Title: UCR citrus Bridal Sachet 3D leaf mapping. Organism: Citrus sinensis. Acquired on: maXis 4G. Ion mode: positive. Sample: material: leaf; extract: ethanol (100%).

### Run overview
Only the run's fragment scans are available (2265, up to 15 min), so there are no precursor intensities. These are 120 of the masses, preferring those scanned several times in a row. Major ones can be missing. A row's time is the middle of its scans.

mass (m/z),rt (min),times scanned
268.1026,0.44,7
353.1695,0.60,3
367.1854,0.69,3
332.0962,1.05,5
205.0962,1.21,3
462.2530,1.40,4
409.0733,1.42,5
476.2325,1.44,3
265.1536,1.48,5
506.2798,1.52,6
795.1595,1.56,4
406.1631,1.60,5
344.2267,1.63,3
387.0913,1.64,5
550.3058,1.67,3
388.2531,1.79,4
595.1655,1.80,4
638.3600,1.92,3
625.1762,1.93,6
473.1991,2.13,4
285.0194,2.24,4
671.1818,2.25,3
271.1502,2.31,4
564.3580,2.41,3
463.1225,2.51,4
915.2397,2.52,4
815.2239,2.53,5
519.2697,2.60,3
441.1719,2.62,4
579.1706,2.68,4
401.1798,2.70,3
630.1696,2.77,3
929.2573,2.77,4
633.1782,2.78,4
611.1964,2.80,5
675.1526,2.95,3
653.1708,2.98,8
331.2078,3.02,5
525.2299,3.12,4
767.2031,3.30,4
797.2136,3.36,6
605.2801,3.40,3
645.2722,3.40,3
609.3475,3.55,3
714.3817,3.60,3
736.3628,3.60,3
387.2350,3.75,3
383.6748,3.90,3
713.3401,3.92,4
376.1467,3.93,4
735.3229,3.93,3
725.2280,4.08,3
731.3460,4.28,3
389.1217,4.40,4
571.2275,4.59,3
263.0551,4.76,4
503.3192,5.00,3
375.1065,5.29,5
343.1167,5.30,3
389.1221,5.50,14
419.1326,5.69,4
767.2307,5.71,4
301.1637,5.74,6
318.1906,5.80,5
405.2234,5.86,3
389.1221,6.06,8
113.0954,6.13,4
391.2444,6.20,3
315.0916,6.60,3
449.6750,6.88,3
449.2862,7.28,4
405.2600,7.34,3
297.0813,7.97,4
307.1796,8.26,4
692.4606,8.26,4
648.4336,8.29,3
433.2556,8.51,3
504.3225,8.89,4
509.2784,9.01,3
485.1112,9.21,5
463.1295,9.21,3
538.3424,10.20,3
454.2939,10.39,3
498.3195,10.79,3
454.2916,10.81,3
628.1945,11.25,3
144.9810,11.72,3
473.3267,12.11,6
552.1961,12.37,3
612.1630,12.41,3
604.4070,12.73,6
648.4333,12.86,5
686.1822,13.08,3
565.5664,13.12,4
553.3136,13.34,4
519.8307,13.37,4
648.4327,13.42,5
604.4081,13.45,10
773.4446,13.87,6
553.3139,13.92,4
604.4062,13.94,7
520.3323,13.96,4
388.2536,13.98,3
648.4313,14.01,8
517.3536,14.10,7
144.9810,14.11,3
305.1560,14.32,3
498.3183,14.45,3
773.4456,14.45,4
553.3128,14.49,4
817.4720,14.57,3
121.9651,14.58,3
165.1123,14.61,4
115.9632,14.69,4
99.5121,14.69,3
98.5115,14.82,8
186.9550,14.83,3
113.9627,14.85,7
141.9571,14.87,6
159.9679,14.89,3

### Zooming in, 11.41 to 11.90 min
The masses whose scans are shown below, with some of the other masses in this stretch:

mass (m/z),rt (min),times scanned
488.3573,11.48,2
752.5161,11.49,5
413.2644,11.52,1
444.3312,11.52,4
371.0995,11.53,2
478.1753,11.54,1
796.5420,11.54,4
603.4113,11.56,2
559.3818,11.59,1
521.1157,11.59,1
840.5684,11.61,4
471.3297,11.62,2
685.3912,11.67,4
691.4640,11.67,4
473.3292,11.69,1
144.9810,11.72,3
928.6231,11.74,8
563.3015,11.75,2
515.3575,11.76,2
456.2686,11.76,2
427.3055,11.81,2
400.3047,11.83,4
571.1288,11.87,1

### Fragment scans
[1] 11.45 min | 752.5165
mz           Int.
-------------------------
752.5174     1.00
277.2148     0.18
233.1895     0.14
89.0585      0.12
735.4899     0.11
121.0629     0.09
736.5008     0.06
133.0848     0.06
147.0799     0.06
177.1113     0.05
Tentatively CC(C)(C)CC(C)(C)c1ccc(OCCOCCOCCOCCOCCOCCOCCOCCOCCOCCOCCOCCO)cc1 or a related isomer (C38H70O13, [M+NH4]+).
Structure candidates for C38H70O13 [M+NH4]+, most likely first:
- CC(C)(C)CC(C)(C)c1ccc(OCCOCCOCCOCCOCCOCCOCCOCCOCCOCCOCCOCCO)cc1 0.46
- CCCCCCCCc1ccc(OCCOCCOCCOCCOCCOCCOCCOCCOCCOCCOCCOCCO)cc1 0.12
- none of these 0.42
Annotated peaks:
- 89.0585: C4H9O2+
- 133.0848: C6H13O3+
- 147.0799: C10H11O+
- 177.1113: C8H17O4+
- 233.1895: C16H25O+
- 277.2148: C18H29O2+
- 735.4899: C38H71O13+ (loss of NH3)
- 752.5174: precursor

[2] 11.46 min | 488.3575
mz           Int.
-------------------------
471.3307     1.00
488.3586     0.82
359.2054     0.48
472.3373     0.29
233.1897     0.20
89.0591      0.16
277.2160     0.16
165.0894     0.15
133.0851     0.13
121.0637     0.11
[M+NH4]+ of C26H46O7, probably CC(C)(C)CC(C)(C)c1ccc(OCCOCCOCCOCCOCCOCCO)cc1.
Structure candidates for C26H46O7 [M+NH4]+, most likely first:
- CC(C)(C)CC(C)(C)c1ccc(OCCOCCOCCOCCOCCOCCO)cc1 0.76
- none of these 0.24
Annotated peaks:
- 121.0637: C8H9O+
- 165.0894: C10H13O2+
- 233.1897: C16H25O+ from *CCOc1ccc(C(C)(C)CC(C)(C)C)cc1
- 359.2054: C18H31O7+ from *c1ccc(OCCOCCOCCOCCOCCOCCO)cc1
- 471.3307: C26H47O7+ (loss of NH3)
- 488.3586: precursor

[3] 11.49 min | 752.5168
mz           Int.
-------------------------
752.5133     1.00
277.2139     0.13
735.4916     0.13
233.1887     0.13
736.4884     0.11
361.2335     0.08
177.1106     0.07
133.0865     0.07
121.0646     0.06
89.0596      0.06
Best ion formula, uncertain: C38H74NO13+. This scan alone may not settle the call.

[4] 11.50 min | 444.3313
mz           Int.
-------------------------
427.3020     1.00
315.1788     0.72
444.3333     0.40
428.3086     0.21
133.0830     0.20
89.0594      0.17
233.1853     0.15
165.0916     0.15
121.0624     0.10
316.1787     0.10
[M+NH4]+ of C24H42O6, probably CC(C)(C)CC(C)(C)c1ccc(OCCOCCOCCOCCOCCO)cc1. Likely class: Benzene and substituted derivatives. This scan alone may not settle the call.
Structure candidates for C24H42O6 [M+NH4]+, most likely first:
- CC(C)(C)CC(C)(C)c1ccc(OCCOCCOCCOCCOCCO)cc1 0.72
- none of these 0.28
Annotated peaks:
- 315.1788: C16H27O6+ from *c1ccc(OCCOCCOCCOCCOCCO)cc1
- 427.3020: C24H43O6+ (loss of NH3)
- 444.3333: precursor

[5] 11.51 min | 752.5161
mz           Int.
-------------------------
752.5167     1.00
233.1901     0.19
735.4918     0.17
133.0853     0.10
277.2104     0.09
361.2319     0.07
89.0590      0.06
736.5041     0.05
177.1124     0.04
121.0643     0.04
Ion C38H74NO13+, likely [M+NH4]+ of C38H70O13; structure open.
Structure candidates for C38H70O13 [M+NH4]+, most likely first:
- CC(C)(C)CC(C)(C)c1ccc(OCCOCCOCCOCCOCCOCCOCCOCCOCCOCCOCCOCCO)cc1 0.51
- CCCCCCCCc1ccc(OCCOCCOCCOCCOCCOCCOCCOCCOCCOCCOCCOCCO)cc1 0.15
- none of these 0.34
Annotated peaks:
- 89.0590: C4H9O2+
- 121.0643: C8H9O+
- 133.0853: C6H13O3+
- 177.1124: C8H17O4+
- 233.1901: C16H25O+
- 752.5167: precursor

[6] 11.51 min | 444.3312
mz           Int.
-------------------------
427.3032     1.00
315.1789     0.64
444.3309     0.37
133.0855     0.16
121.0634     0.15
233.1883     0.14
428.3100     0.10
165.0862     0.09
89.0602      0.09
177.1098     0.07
[M+NH4]+ of C24H42O6, probably CC(C)(C)CC(C)(C)c1ccc(OCCOCCOCCOCCOCCO)cc1.
Structure candidates for C24H42O6 [M+NH4]+, most likely first:
- CC(C)(C)CC(C)(C)c1ccc(OCCOCCOCCOCCOCCO)cc1 0.73
- CCCCCC(C)(C)c1ccc(OCCOCCOCCOCCOCCO)cc1 0.05
- none of these 0.22
Annotated peaks:
- 121.0634: C8H9O+
- 233.1883: C16H25O+ from *CCOc1ccc(C(C)(C)CC(C)(C)C)cc1
- 315.1789: C16H27O6+ from *c1ccc(OCCOCCOCCOCCOCCO)cc1
- 427.3032: C24H43O6+ (loss of NH3)
- 444.3309: precursor

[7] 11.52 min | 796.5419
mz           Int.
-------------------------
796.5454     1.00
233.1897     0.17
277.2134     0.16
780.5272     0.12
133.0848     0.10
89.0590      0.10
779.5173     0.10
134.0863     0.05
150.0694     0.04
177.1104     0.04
Precursor loses NH3 to 779.5173. Small ions: 89.0590 C4H9O2+. Often a marker: 89.0590 (polyethylene glycol unit); isomers are possible.

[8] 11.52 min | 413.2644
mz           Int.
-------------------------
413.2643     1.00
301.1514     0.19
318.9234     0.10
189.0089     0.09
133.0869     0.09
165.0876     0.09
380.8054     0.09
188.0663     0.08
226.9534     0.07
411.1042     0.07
The ion is C24H38NaO4+. This scan alone may not settle the call.

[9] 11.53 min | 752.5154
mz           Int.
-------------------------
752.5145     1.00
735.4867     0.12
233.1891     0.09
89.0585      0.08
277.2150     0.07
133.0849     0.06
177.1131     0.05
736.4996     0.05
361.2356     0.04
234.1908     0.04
Best ion formula, uncertain: C38H74NO13+.
Annotated peaks:
- 89.0585: C4H9O2+
- 133.0849: C6H13O3+
- 177.1131: C11H15NO+•
- 233.1891: C16H25O+
- 277.2150: C18H29O2+
- 361.2356: C22H33O4+
- 735.4867: C38H71O13+ (loss of NH3)

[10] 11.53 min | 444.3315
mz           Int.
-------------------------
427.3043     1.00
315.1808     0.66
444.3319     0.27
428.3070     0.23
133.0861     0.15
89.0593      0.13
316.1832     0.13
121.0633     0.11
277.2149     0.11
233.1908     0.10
[M+NH4]+ of C24H42O6, probably CC(C)(C)CC(C)(C)c1ccc(OCCOCCOCCOCCOCCO)cc1.
Structure candidates for C24H42O6 [M+NH4]+, most likely first:
- CC(C)(C)CC(C)(C)c1ccc(OCCOCCOCCOCCOCCO)cc1 0.74
- CCCCCC(C)(C)c1ccc(OCCOCCOCCOCCOCCO)cc1 0.05
- none of these 0.21
Annotated peaks:
- 315.1808: C16H27O6+ from *c1ccc(OCCOCCOCCOCCOCCO)cc1
- 427.3043: C24H43O6+ (loss of NH3)
- 444.3319: precursor

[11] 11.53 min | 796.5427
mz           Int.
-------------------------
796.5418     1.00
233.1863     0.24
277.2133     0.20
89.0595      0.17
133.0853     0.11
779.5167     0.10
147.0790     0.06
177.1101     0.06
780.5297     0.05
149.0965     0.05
The ion is C40H78NO14+. This scan alone may not settle the call.

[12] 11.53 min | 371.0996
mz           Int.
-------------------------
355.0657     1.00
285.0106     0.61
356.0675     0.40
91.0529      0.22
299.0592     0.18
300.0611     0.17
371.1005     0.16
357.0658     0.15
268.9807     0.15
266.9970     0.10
Reads as siloxane background ion.

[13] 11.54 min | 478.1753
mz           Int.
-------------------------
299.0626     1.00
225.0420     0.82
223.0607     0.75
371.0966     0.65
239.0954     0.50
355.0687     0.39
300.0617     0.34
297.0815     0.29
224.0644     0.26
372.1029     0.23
Reads as siloxane background ion. This scan alone may not settle the call.

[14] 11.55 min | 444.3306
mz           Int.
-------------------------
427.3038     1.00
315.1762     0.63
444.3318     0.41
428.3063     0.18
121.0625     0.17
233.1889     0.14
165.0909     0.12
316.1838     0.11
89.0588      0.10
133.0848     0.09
[M+NH4]+ of C24H42O6, probably CC(C)(C)CC(C)(C)c1ccc(OCCOCCOCCOCCOCCO)cc1. Likely class: Benzene and substituted derivatives. This scan alone may not settle the call.
Structure candidates for C24H42O6 [M+NH4]+, most likely first:
- CC(C)(C)CC(C)(C)c1ccc(OCCOCCOCCOCCOCCO)cc1 0.72
- none of these 0.28
Annotated peaks:
- 165.0909: C10H13O2+
- 233.1889: C16H25O+ from *CCOc1ccc(C(C)(C)CC(C)(C)C)cc1
- 427.3038: C24H43O6+ (loss of NH3)
- 444.3318: precursor

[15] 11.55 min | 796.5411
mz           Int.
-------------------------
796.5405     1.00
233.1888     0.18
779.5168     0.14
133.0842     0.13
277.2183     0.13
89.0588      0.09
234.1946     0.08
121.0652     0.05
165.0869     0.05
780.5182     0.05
The ion is C40H78NO14+. This scan alone may not settle the call.

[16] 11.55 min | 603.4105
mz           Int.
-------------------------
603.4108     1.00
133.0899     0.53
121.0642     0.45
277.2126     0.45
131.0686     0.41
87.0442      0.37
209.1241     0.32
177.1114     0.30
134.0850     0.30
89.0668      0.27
Best ion formula, uncertain: C32H59O10+. This scan alone may not settle the call. Much of the strong signal is not assigned to this ion.

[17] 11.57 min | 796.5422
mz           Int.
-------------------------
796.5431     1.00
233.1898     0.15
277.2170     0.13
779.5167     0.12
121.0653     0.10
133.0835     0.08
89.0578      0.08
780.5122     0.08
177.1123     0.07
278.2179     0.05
The ion is C40H78NO14+. This scan alone may not settle the call.

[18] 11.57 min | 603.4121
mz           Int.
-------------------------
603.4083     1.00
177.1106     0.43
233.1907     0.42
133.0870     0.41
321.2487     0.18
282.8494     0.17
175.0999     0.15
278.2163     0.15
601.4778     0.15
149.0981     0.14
Best ion formula, uncertain: C32H59O10+. This scan alone may not settle the call.

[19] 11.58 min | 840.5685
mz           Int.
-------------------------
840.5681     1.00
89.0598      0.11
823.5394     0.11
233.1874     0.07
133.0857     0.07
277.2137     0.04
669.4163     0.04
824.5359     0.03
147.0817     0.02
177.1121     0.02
Best ion formula, uncertain: C42H82NO15+. This scan alone may not settle the call.
Structure candidates for C42H78O15 [M+NH4]+, most likely first:
- Triton X-100.14, CC(C)(C)CC(C)(C)c1ccc(OCCOCCOCCOCCOCCOCCOCCOCCOCCOCCOCCOCCOCCOCCO)cc1 0.10
- CCCCCCCCc1ccc(OCCOCCOCCOCCOCCOCCOCCOCCOCCOCCOCCOCCOCCOCCO)cc1 0.08
- none of these 0.82
Annotated peaks:
- 89.0598: C4H9O2+
- 133.0857: C6H13O3+
- 177.1121: C8H17O4+
- 277.2137: C18H29O2+
- 823.5394: C42H79O15+ (loss of NH3)
- 824.5359: C41H78NO15+ (loss of CH4)
- 840.5681: precursor

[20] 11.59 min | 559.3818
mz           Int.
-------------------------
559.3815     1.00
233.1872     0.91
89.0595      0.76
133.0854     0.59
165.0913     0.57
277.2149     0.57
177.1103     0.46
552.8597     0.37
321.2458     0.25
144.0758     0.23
Best ion formula, uncertain: C30H55O9+. Much of the strong signal is not assigned to this ion.

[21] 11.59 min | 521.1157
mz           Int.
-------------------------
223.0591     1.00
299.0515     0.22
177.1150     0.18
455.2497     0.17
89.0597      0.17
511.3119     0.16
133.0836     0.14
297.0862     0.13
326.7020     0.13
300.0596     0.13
Reads as siloxane background ion. This scan alone may not settle the call.

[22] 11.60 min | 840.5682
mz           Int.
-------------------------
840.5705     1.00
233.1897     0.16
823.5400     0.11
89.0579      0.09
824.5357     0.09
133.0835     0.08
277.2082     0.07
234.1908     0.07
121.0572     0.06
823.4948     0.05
Best ion formula, uncertain: C42H82NO15+. This scan alone may not settle the call.

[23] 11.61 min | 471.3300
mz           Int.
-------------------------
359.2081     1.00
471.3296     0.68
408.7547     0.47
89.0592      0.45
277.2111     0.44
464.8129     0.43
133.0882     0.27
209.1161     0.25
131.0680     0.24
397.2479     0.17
Best ion formula, uncertain: C26H47O7+. Much of the strong signal is not assigned to this ion.

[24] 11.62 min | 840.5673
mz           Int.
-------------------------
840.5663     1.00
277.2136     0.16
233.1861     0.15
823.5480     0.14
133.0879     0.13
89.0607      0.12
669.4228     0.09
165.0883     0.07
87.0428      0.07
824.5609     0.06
Best ion formula, uncertain: C42H82NO15+. This scan alone may not settle the call.

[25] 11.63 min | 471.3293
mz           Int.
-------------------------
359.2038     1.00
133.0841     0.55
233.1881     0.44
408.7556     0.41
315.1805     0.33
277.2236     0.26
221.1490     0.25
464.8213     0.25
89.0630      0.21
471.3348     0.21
Best ion formula, uncertain: C26H47O7+. Much of the strong signal is not assigned to this ion.

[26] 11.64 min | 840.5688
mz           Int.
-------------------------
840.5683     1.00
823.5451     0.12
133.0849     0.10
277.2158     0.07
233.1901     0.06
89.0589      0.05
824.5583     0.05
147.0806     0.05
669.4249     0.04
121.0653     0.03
The ion is C42H82NO15+. This scan alone may not settle the call.

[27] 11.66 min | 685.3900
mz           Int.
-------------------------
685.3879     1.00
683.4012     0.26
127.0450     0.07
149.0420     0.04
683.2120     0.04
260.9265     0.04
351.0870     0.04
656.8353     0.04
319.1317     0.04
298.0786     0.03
Best ion formula, uncertain: C34H62KO11+. This ion alone may not settle the call.

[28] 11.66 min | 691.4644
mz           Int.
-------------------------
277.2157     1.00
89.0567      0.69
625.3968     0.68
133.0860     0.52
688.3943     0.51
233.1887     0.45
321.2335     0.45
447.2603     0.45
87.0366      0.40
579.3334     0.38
Best ion formula, uncertain: C36H67O12+. This scan alone may not settle the call. Much of the strong signal is not assigned to this ion.

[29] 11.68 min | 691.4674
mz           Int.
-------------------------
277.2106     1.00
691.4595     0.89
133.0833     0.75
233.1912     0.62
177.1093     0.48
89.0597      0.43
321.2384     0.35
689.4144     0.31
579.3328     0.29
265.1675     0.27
Small ions: 89.0597 C4H9O2+. Often a marker: 89.0597 (polyethylene glycol unit); isomers are possible.

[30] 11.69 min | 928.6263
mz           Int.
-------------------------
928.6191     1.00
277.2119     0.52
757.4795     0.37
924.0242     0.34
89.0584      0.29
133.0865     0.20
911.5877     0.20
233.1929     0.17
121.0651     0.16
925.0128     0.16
Small ions: 121.0651 C8H9O+, 89.0584 C4H9O2+. Often a marker: 89.0584 (polyethylene glycol unit); isomers are possible.

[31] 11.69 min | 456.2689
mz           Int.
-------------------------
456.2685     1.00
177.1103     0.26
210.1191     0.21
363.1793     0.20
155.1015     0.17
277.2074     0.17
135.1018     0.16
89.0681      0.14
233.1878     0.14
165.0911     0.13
Small ions: 165.0911 C10H13O2+, 135.1018 C6H15O3+.

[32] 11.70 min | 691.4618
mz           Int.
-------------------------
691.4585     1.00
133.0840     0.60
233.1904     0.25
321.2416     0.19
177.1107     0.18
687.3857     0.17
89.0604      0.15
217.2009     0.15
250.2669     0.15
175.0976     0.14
Ion C36H67O12+, likely [M+H]+ of C36H66O12; structure open.

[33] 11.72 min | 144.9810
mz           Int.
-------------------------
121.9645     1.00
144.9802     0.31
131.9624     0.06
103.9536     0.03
Reads as inorganic or metal-containing ion.

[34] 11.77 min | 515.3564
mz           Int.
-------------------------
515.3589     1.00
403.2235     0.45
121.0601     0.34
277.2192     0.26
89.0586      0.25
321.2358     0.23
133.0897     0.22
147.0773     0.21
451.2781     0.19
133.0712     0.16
Best ion formula, uncertain: C28H51O8+. This scan alone may not settle the call. Much of the strong signal is not assigned to this ion.

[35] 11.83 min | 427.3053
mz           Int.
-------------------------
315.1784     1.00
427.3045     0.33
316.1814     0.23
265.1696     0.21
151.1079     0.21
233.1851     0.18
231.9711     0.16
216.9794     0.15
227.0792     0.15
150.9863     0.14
Best ion formula, uncertain: C24H43O6+. This scan alone may not settle the call. Much of the strong signal is not assigned to this ion.

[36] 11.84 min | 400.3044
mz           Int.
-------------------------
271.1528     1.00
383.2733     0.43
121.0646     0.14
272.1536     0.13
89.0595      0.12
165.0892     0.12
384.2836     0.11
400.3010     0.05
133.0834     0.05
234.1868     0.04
Best ion formula, uncertain: C22H42NO5+. This scan alone may not settle the call.
Annotated peaks:
- 121.0646: C8H9O+
- 271.1528: C14H23O5+ (loss of C8H19N)
- 400.3010: precursor

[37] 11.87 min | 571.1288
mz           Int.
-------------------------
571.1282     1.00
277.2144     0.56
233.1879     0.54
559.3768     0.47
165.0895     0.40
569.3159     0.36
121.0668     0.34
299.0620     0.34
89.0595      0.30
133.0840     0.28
Small ions: 89.0595 C4H9O2+. Often a marker: 89.0595 (polyethylene glycol unit); isomers are possible.

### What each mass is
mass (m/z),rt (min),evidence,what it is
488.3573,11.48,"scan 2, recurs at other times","likely CC(C)(C)CC(C)(C)c1ccc(OCCOCCOCCOCCOCCOCCO)cc1, C26H46O7 [M+NH4]+, usually a lab contaminant (perhaps background, or a peak's tail)"
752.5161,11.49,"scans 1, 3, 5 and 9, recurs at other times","tentatively CC(C)(C)CC(C)(C)c1ccc(OCCOCCOCCOCCOCCOCCOCCOCCOCCOCCOCCOCCO)cc1 or an isomer, C38H70O13 [M+NH4]+, usually a lab contaminant (perhaps background, or a peak's tail)"
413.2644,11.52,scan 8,probably C24H38NaO4+
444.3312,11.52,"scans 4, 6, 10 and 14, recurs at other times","likely CC(C)(C)CC(C)(C)c1ccc(OCCOCCOCCOCCOCCO)cc1, C24H42O6 [M+NH4]+, usually a lab contaminant (perhaps background, or a peak's tail)"
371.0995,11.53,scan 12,probably a siloxane background ion
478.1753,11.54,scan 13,probably a siloxane background ion
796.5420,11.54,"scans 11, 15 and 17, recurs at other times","probably C40H78NO14+ (perhaps background, or a peak's tail)"
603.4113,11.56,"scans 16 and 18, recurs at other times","tentatively C32H59O10+ (the spectrum may be mixed) (perhaps background, or a peak's tail)"
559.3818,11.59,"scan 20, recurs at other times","tentatively C30H55O9+ (the spectrum may be mixed) (perhaps background, or a peak's tail)"
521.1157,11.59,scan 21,probably a siloxane background ion
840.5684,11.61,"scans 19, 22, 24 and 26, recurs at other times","tentatively C42H82NO15+ (perhaps background, or a peak's tail)"
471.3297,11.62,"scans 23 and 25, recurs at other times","tentatively C26H47O7+ (the spectrum may be mixed) (perhaps background, or a peak's tail)"
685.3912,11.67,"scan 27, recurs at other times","tentatively C34H62KO11+ (perhaps background, or a peak's tail)"
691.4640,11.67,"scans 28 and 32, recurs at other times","probably C36H66O12 [M+H]+ (perhaps background, or a peak's tail)"
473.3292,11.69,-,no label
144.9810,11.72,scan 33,probably an inorganic or metal-containing ion
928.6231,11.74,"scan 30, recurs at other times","no label (perhaps background, or a peak's tail)"
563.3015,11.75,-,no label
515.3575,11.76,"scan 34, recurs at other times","tentatively C28H51O8+ (the spectrum may be mixed) (perhaps background, or a peak's tail)"
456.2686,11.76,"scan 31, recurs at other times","no label (perhaps background, or a peak's tail)"
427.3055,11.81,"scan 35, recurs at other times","tentatively C24H43O6+ (the spectrum may be mixed) (perhaps background, or a peak's tail)"
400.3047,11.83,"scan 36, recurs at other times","tentatively C22H42NO5+ (perhaps background, or a peak's tail)"
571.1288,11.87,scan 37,no label